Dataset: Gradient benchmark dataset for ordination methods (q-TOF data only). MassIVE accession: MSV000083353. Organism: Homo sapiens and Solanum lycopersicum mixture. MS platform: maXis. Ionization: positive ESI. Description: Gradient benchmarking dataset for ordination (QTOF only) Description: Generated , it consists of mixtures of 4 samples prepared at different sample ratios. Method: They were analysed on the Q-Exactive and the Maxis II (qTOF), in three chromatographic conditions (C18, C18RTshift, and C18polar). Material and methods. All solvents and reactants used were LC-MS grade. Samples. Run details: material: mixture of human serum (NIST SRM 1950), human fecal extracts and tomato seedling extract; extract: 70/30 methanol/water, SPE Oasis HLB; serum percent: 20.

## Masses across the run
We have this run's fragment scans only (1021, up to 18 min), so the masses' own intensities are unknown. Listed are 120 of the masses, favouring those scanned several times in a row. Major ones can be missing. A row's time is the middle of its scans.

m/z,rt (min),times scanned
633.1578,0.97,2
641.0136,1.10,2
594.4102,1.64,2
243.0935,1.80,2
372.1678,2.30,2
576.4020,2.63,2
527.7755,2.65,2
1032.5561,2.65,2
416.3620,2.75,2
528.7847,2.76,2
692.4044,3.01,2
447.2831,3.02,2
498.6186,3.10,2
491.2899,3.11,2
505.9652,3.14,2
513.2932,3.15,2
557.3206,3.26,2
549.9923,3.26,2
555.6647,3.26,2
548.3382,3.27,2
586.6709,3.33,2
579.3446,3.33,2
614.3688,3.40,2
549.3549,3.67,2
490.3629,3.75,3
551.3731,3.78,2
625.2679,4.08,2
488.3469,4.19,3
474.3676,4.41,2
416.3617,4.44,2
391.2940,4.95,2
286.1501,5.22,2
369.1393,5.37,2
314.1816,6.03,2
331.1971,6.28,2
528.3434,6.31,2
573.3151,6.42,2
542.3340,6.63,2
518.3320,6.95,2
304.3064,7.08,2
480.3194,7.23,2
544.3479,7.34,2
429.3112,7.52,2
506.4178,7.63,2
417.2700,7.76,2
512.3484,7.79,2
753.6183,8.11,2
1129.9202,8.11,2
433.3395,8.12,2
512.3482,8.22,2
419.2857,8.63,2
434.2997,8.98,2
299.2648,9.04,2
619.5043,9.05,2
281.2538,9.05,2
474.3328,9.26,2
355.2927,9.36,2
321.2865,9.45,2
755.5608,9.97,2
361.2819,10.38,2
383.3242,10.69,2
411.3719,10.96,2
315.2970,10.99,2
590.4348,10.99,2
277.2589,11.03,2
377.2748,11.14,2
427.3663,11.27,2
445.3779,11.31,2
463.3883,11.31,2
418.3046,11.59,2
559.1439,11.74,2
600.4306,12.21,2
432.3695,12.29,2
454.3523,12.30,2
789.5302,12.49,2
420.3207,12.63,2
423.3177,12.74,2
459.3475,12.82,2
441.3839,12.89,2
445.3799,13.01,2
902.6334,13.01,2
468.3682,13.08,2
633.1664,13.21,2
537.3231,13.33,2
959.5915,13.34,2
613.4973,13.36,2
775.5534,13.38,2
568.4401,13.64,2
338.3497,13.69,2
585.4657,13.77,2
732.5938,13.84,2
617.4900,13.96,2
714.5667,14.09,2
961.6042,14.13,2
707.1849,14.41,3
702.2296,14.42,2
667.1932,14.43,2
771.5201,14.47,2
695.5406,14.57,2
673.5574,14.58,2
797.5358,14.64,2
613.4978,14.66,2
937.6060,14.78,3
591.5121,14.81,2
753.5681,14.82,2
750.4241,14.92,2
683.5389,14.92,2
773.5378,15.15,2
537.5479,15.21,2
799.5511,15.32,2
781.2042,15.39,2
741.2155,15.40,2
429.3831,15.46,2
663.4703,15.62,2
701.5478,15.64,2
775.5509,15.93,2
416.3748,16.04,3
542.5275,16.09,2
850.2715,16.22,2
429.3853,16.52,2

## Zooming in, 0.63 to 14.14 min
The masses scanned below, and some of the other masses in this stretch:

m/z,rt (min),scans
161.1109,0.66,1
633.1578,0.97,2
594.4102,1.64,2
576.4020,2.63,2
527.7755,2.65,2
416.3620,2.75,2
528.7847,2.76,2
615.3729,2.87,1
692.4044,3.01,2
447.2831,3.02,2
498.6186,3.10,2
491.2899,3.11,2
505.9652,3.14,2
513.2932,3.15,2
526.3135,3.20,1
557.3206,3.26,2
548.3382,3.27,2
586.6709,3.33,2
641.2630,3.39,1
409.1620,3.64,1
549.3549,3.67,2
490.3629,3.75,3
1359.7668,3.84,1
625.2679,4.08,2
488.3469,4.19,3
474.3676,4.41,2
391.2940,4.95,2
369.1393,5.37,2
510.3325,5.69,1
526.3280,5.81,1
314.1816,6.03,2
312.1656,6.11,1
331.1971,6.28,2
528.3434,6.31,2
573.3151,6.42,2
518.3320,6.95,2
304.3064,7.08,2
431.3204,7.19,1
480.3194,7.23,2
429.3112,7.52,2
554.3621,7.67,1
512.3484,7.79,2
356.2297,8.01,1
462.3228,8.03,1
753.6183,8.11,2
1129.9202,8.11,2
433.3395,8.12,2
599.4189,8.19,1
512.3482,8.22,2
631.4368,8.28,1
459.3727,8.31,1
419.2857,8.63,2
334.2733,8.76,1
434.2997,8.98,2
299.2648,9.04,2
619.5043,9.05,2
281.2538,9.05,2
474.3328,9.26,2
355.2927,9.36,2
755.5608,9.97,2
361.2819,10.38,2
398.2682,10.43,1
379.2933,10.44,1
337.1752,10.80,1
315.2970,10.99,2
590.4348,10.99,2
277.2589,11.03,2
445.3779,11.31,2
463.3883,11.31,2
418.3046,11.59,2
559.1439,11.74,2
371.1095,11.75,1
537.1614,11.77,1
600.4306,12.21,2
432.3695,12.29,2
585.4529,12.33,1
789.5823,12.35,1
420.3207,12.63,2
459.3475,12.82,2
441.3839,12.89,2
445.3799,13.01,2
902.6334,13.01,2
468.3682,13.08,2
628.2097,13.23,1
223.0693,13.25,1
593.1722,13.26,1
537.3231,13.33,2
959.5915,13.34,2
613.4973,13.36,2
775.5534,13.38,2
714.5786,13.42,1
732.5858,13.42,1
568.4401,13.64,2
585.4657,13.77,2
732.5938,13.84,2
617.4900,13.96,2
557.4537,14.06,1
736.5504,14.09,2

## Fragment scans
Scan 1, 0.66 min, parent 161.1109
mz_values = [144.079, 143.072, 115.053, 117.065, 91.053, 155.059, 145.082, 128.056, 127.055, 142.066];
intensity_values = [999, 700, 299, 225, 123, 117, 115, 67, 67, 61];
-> Best ion formula, uncertain: C7H17N2S+. This ion alone may not settle the call. Some main peaks are unassigned, so the spectrum may be mixed.

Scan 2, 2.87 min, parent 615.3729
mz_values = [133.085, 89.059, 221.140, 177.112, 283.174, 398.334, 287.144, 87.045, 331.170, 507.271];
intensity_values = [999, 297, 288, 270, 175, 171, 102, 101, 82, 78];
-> Best ion formula, uncertain: C32H55O11+. (p = 0.52).
Peak formulas, by exact mass: 87.045: C4H7O2+ | 89.059: C4H9O2+ | 133.085: C6H13O3+ | 177.112: C8H17O4+ | 221.140: C10H21O5+ | 283.174: C12H27O7+ | 287.144: C21H19O+ | 331.170: C23H23O2+

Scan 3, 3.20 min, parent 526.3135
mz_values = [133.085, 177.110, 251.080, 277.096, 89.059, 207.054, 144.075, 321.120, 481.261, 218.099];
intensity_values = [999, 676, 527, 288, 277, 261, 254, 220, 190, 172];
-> Ion C29H45NNaO6+, likely [M+Na]+ of C29H45NO6; structure open. This ion alone may not settle the call. (p = 0.87).
Peak formulas, by exact mass: 218.099: C7H17NNaO5+ | 481.261: C27H38NaO6+ (loss of C2H7N)

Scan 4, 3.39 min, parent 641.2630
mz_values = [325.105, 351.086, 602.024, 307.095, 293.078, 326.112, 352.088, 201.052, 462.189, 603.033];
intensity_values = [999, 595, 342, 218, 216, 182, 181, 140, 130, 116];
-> Ion C35H37N4O8+, likely [M+H]+ of C35H36N4O8; structure open. (p = 0.74).
Peak formulas, by exact mass: 326.112: C17H16N3O4+

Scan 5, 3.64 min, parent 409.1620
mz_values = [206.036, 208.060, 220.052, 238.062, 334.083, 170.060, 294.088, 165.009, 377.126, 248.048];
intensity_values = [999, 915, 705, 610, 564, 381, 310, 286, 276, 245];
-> Reads as metal adduct ion. (p = 0.66)

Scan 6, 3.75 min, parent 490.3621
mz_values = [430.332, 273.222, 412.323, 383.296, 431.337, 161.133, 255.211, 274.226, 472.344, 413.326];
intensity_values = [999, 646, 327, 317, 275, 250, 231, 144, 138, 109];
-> Best ion formula, uncertain: C30H49O5+. The selected precursor is its M+1 isotope peak. (p = 0.57)

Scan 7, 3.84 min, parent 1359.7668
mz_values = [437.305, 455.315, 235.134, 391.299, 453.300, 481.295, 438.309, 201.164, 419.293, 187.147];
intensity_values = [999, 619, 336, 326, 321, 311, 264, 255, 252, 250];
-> [M+H]+ of C72H110O24; probably Coreanoside F1, CC1CCC2(C(=O)OC3OC(CO)C(O)C(O)C3O)CCC3(C)C(=CCC4C5(C)CC(O)C(O)C(C)(C(=O)OC6C(O)CC7(C)C(CCC8(C)C7CC=C7C9C(C(=O)OC%10OC(CO)C(O)C(O)C%10O)(CCC(C)C9(C)O)CCC78C)C6(CO)C(=O)O)C5CCC43C)C2C1(C)O or a near isomer. (p = 0.84).
Candidates for C72H110O24 [M+H]+, with the chance of each: Coreanoside F1, CC1CCC2(C(=O)OC3OC(CO)C(O)C(O)C3O)CCC3(C)C(=CCC4C5(C)CC(O)C(O)C(C)(C(=O)OC6C(O)CC7(C)C(CCC8(C)C7CC=C7C9C(C(=O)OC%10OC(CO)C(O)C(O)C%10O)(CCC(C)C9(C)O)CCC78C)C6(CO)C(=O)O)C5CCC43C)C2C1(C)O (0.26) | CC1(C)CCC2(C(=O)OC3OC(CO)C(O)C(O)C3O)CCC3(C)C(=CCC4C5(C)CC(O)C(O)C(C)(C(=O)OC6C(O)CC7(C)C(CCC8(C)C7CC=C7C9C(O)C(C)(C)CCC9(C(=O)OC9OC(CO)C(O)C(O)C9O)CCC78C)C6(CO)C(=O)O)C5CCC43C)C2C1O (0.07) | other (0.67)
Peak formulas, by exact mass: 187.147: C14H19+ | 201.164: C15H21+ | 235.134: C14H19O3+ | 391.299: C28H39O+ | 419.293: C29H39O2+ | 455.315: C29H43O4+ | 481.295: C30H41O5+

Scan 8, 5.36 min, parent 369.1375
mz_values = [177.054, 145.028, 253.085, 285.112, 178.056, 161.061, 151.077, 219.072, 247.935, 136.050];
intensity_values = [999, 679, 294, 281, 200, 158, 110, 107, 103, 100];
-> [M+H]+ of C21H20O6, probably curcumin, COc1cc(C=CC(=O)CC(=O)C=Cc2ccc(O)c(OC)c2)ccc1O. A better scan would help confirm this. (p = 0.73).
Candidates for C21H20O6 [M+H]+, with the chance of each: curcumin, COc1cc(C=CC(=O)CC(=O)C=Cc2ccc(O)c(OC)c2)ccc1O (0.73) | other (0.27)
Peak formulas, by exact mass: 145.028: C9H5O2+ | 151.077: C9H11O2+ (*C=Cc1ccc(O)c(OC)c1) | 161.061: C10H9O2+ | 177.054: C10H9O3+ feruloyl acylium | 253.085: C16H13O3+ (loss of C5H8O3) | 285.112: C17H17O4+ (loss of C4H4O2)

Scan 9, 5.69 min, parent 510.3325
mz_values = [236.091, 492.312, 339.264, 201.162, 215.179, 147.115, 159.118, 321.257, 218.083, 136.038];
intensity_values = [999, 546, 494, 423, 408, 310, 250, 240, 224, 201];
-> Best ion formula, uncertain: C28H48NO5S+. (p = 0.70).
Peak formulas, by exact mass: 136.038: C7H6NO2+ | 147.115: C11H15+ | 159.118: C12H15+ | 201.162: C15H21+ | 215.179: C16H23+ | 236.091: C12H14NO4+ | 321.257: C21H37S+ (loss of C7H11NO5) | 339.264: C24H35O+ | 492.312: C28H46NO4S+ (loss of H2O)

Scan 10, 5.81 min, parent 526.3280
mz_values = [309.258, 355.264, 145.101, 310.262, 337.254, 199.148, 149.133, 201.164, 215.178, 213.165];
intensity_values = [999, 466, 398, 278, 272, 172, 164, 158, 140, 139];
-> Best ion formula, uncertain: C26H50NNaO6P+. This ion alone may not settle the call. (p = 0.80).
Peak formulas, by exact mass: 145.101: C11H13+ | 149.133: C11H17+ | 199.148: C15H19+ | 201.164: C15H21+ | 213.165: C16H21+

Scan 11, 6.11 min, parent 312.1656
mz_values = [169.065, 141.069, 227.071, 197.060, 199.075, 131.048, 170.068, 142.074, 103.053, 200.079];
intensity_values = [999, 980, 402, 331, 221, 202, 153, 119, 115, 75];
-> Best ion formula, uncertain: C16H26NO3S+. (p = 0.63).
Peak formulas, by exact mass: 103.053: C8H7+ | 131.048: C9H7O+ | 141.069: C11H9+ | 169.065: C12H9O+ | 227.071: C11H15O3S+ (loss of C5H11N)

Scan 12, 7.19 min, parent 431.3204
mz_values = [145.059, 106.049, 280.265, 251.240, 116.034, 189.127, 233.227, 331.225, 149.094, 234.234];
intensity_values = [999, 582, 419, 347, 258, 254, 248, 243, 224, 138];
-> Best ion formula, uncertain: C27H43O4+. A better scan would help confirm this. Some main peaks are unassigned, so the spectrum may be mixed.

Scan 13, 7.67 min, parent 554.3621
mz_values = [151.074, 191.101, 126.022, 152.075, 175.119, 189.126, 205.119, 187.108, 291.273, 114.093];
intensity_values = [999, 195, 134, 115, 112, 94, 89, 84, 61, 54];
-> Best ion formula, uncertain: C30H53NO6P+. This ion alone may not settle the call. (p = 0.70).
Peak formulas, by exact mass: 114.093: C6H12NO+ | 151.074: C9H11O2+ | 189.126: C13H17O+

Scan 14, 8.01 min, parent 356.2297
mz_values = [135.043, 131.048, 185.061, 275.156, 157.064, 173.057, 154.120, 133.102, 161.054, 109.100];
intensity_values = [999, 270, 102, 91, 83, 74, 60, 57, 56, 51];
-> Best ion formula, uncertain: C19H34NO3S+. (p = 0.65).
Peak formulas, by exact mass: 109.100: C8H13+ | 131.048: C9H7O+ | 133.102: C10H13+ | 135.043: C8H7O2+ | 157.064: C11H9O+

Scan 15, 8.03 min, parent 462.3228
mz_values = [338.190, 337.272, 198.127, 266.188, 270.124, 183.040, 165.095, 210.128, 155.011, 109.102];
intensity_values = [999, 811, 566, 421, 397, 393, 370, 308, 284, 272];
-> Best ion formula, uncertain: C27H44NO5+. A better scan would help confirm this. (p = 0.70).
Peak formulas, by exact mass: 109.102: C8H13+ | 198.127: C14H16N+ | 210.128: C15H16N+ | 337.272: C21H37O3+ (loss of C6H7NO2)

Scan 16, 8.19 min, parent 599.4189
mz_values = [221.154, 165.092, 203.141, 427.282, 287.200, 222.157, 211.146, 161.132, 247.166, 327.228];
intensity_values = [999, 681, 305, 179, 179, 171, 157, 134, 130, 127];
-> Best ion formula, uncertain: C40H55O4+. (p = 0.76).
Peak formulas, by exact mass: 161.132: C12H17+ | 165.092: C10H13O2+ | 203.141: C14H19O+ | 211.146: C16H19+ | 221.154: C14H21O2+ | 287.200: C19H27O2+ | 327.228: C22H31O2+ | 427.282: C27H39O4+ (loss of C13H16)

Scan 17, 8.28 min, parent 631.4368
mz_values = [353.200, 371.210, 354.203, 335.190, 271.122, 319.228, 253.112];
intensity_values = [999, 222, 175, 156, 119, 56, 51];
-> Best ion formula, uncertain: C36H64KO6+. This ion alone may not settle the call. (p = 0.68).
Peak formulas, by exact mass: 319.228: C20H31O3+ | 353.200: C19H29O6+

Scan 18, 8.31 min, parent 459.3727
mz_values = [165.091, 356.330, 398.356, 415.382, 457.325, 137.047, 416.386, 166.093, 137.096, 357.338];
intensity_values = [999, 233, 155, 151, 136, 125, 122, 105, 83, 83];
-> Best ion formula, uncertain: C30H49O3+. The selected precursor is its M+2 isotope peak. (p = 0.71)

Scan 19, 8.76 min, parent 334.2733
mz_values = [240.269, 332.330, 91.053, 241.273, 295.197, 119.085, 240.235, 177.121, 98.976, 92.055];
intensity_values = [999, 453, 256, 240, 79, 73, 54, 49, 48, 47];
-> Best ion formula, uncertain: C21H36NO2+.

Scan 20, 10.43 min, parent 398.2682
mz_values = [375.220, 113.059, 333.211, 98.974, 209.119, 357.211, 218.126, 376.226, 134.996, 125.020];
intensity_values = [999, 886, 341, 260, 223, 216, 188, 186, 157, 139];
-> Best ion formula, uncertain: C23H37NNaO3+. This ion alone may not settle the call. Some main peaks are unassigned, so the spectrum may be mixed.

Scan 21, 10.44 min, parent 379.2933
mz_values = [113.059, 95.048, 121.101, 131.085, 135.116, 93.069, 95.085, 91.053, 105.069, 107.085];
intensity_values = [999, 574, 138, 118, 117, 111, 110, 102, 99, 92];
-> Best ion formula, uncertain: C22H39N2O3+. This spectrum alone may not be enough to confirm it. (p = 0.63).
Peak formulas, by exact mass: 91.053: C7H7+ | 93.069: C7H9+ | 95.048: C6H7O+ | 95.085: C7H11+ | 105.069: C8H9+ | 107.085: C8H11+ | 113.059: C6H9O2+ | 121.101: C9H13+ | 131.085: C10H11+ | 135.116: C10H15+

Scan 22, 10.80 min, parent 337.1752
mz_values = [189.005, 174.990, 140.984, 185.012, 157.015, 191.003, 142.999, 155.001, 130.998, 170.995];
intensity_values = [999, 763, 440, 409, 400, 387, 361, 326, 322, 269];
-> Reads as metal adduct ion. (p = 0.72)

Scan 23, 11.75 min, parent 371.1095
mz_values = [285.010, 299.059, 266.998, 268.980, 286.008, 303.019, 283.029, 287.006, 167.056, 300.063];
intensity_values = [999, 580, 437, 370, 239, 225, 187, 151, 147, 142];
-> Reads as siloxane background ion. (p = 0.95)

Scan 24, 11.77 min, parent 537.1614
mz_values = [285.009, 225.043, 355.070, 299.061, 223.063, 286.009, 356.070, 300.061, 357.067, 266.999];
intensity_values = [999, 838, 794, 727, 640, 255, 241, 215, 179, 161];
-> Reads as siloxane background ion. (p = 0.95)

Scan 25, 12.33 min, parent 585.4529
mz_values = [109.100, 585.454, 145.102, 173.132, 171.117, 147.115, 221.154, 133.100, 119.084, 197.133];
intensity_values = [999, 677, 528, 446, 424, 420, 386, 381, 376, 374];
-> Best ion formula, uncertain: C37H61O5+.
Peak formulas, by exact mass: 109.100: C8H13+ | 119.084: C9H11+ | 133.100: C10H13+ | 145.102: C11H13+ | 147.115: C11H15+ | 171.117: C13H15+ | 173.132: C13H17+ | 197.133: C15H17+ | 221.154: C14H21O2+ | 585.454: C37H61O5+ (precursor)

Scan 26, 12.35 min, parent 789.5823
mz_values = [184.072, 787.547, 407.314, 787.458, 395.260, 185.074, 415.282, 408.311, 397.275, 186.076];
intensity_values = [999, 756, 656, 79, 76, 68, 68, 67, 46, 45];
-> A weak lead: SM 41:7;O2, C46H81N2O6P, [M+H]+.

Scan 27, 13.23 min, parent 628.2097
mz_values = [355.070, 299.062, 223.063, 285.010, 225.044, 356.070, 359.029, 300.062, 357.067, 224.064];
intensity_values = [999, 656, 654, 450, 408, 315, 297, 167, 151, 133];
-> Reads as siloxane background ion. A better scan would help confirm this. (p = 0.93)

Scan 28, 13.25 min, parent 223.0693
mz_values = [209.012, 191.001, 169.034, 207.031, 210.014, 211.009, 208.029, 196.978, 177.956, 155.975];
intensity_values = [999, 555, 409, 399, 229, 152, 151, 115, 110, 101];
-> Probably not a sample metabolite as such: iron adduct ion, FeC10H17NO+. A better scan would help confirm this. (p = 0.57)

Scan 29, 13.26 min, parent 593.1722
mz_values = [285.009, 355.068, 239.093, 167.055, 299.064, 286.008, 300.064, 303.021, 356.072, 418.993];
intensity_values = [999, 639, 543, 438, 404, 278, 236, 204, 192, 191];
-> Reads as siloxane background ion. (p = 0.95)

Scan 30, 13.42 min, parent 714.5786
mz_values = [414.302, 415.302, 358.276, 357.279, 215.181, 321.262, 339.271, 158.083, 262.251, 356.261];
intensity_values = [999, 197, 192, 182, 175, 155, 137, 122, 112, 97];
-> Best ion formula, uncertain: C41H81NO6P+. This ion alone may not settle the call. (p = 0.61).
Peak formulas, by exact mass: 158.083: C7H12NO3+ | 215.181: C16H23+ | 262.251: C18H32N+ | 339.271: C24H35O+ | 356.261: C23H34NO2+ | 357.279: C24H37O2+ | 358.276: C23H36NO2+ | 414.302: C19H45NO6P+

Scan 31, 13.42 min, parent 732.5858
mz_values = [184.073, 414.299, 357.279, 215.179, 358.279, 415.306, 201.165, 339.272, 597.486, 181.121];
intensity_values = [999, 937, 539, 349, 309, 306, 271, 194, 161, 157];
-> A weak lead: PC O-33:1, C41H82NO7P, [M+H]+. A better scan would help confirm this. (p = 0.68).
Peak formulas, by exact mass: 181.121: C11H17O2+ | 184.073: C5H15NO4P+ | 201.165: C15H21+ | 215.179: C16H23+ | 339.272: C24H35O+ | 357.279: C24H37O2+ | 414.299: C19H45NO6P+ | 597.486: C32H70O7P+ (loss of C9H13N)

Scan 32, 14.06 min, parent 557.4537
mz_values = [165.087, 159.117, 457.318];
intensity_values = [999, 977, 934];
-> Best ion formula, uncertain: C36H61O4+. A better scan would help confirm this.

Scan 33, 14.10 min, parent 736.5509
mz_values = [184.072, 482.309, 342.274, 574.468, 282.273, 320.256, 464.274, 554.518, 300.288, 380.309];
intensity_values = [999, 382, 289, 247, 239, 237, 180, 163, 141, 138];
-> A weak lead: PS O-33:0, C39H78NO9P, [M+H]+. (p = 0.59).
Peak formulas, by exact mass: 184.072: C5H15NO4P+ | 300.288: C18H38NO2+ | 320.256: C20H34NO2+ | 464.274: C22H43NO7P+

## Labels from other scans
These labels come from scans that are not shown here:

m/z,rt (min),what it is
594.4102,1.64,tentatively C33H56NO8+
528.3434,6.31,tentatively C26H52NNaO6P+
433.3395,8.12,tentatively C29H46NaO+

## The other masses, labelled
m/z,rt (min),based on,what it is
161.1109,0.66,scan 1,tentatively C7H17N2S+ (the spectrum may be mixed)
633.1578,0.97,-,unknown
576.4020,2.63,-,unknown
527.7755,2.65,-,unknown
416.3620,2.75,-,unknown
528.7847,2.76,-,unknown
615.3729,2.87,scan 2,tentatively C32H55O11+
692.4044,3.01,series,"probably a PEG-type polymer or detergent, one of a series 44.026 Da apart in neutral mass"
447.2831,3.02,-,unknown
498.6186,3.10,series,"probably a PEG-type polymer or detergent, one of a series 44.026 Da apart in neutral mass"
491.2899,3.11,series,"probably a PEG-type polymer or detergent, one of a series 44.026 Da apart in neutral mass"
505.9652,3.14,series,"probably a PEG-type polymer or detergent, one of a series 44.026 Da apart in neutral mass"
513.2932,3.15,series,"probably a PEG-type polymer or detergent, one of a series 44.026 Da apart in neutral mass"
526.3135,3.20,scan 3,"probably C29H45NO6 [M+Na]+, in a PEG-type series, so probably a contaminant"
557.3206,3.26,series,"probably a PEG-type polymer or detergent, one of a series 44.026 Da apart in neutral mass"
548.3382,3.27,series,"probably a PEG-type polymer or detergent, one of a series 44.026 Da apart in neutral mass"
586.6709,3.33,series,"probably a PEG-type polymer or detergent, one of a series 44.026 Da apart in neutral mass"
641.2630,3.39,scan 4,probably C35H36N4O8 [M+H]+
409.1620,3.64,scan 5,probably a metal adduct ion
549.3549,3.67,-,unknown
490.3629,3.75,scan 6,perhaps an isotope peak of C30H49O5+
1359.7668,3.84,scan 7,"likely Coreanoside F1 or an isomer, C72H110O24 [M+H]+"
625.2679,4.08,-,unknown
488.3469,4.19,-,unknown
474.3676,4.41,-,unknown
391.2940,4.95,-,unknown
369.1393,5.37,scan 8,"likely curcumin, C21H20O6 [M+H]+"
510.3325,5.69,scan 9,tentatively C28H48NO5S+
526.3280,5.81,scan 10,tentatively C26H50NNaO6P+
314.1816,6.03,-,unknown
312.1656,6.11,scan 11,tentatively C16H26NO3S+
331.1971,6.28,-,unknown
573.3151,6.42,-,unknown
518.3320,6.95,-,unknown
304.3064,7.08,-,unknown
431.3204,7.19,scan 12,tentatively C27H43O4+ (the spectrum may be mixed)
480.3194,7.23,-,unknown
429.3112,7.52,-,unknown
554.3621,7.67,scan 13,tentatively C30H53NO6P+
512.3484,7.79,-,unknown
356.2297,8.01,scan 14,tentatively C19H34NO3S+
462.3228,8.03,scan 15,tentatively C27H44NO5+
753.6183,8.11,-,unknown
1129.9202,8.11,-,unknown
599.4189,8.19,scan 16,tentatively C40H55O4+
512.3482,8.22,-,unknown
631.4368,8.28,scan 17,tentatively C36H64KO6+
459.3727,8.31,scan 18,perhaps an isotope peak of C30H49O3+
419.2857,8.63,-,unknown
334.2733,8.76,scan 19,tentatively C21H36NO2+
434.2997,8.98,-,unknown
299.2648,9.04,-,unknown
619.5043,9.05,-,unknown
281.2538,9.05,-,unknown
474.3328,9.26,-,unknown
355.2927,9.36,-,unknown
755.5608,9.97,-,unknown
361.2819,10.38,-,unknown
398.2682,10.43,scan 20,tentatively C23H37NNaO3+ (the spectrum may be mixed)
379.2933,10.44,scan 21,tentatively C22H39N2O3+
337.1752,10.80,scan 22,probably a metal adduct ion
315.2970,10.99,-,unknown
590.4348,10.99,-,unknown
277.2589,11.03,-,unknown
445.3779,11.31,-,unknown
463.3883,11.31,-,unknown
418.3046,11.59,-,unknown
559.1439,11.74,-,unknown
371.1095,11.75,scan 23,probably a siloxane background ion
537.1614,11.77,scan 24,probably a siloxane background ion
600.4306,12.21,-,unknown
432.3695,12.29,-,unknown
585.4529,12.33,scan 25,tentatively C37H61O5+
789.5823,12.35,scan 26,"tentatively SM 41:7;O2, C46H81N2O6P [M+H]+"
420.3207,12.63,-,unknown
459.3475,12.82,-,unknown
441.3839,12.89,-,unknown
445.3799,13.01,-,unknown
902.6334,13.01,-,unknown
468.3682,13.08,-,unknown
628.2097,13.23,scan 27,probably a siloxane background ion
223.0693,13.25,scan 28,probably an iron adduct ion
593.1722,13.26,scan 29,probably a siloxane background ion
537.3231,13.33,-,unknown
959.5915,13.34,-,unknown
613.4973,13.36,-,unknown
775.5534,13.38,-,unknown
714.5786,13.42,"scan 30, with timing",probably [M+H-H2O]+ of the molecule that gives 732.5858 (tentatively PC O-33:1)
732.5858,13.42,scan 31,"tentatively PC O-33:1, C41H82NO7P [M+H]+"
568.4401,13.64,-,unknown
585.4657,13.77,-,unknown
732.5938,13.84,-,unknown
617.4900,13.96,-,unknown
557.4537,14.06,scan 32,tentatively C36H61O4+
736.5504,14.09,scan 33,"tentatively PS O-33:0, C39H78NO9P [M+H]+"

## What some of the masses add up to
- At 13.42 min, 2 masses probably come from one molecule, tentatively PC O-33:1 (C41H82NO7P): 732.5858 [M+H]+ and 714.5786 [M+H-H2O]+.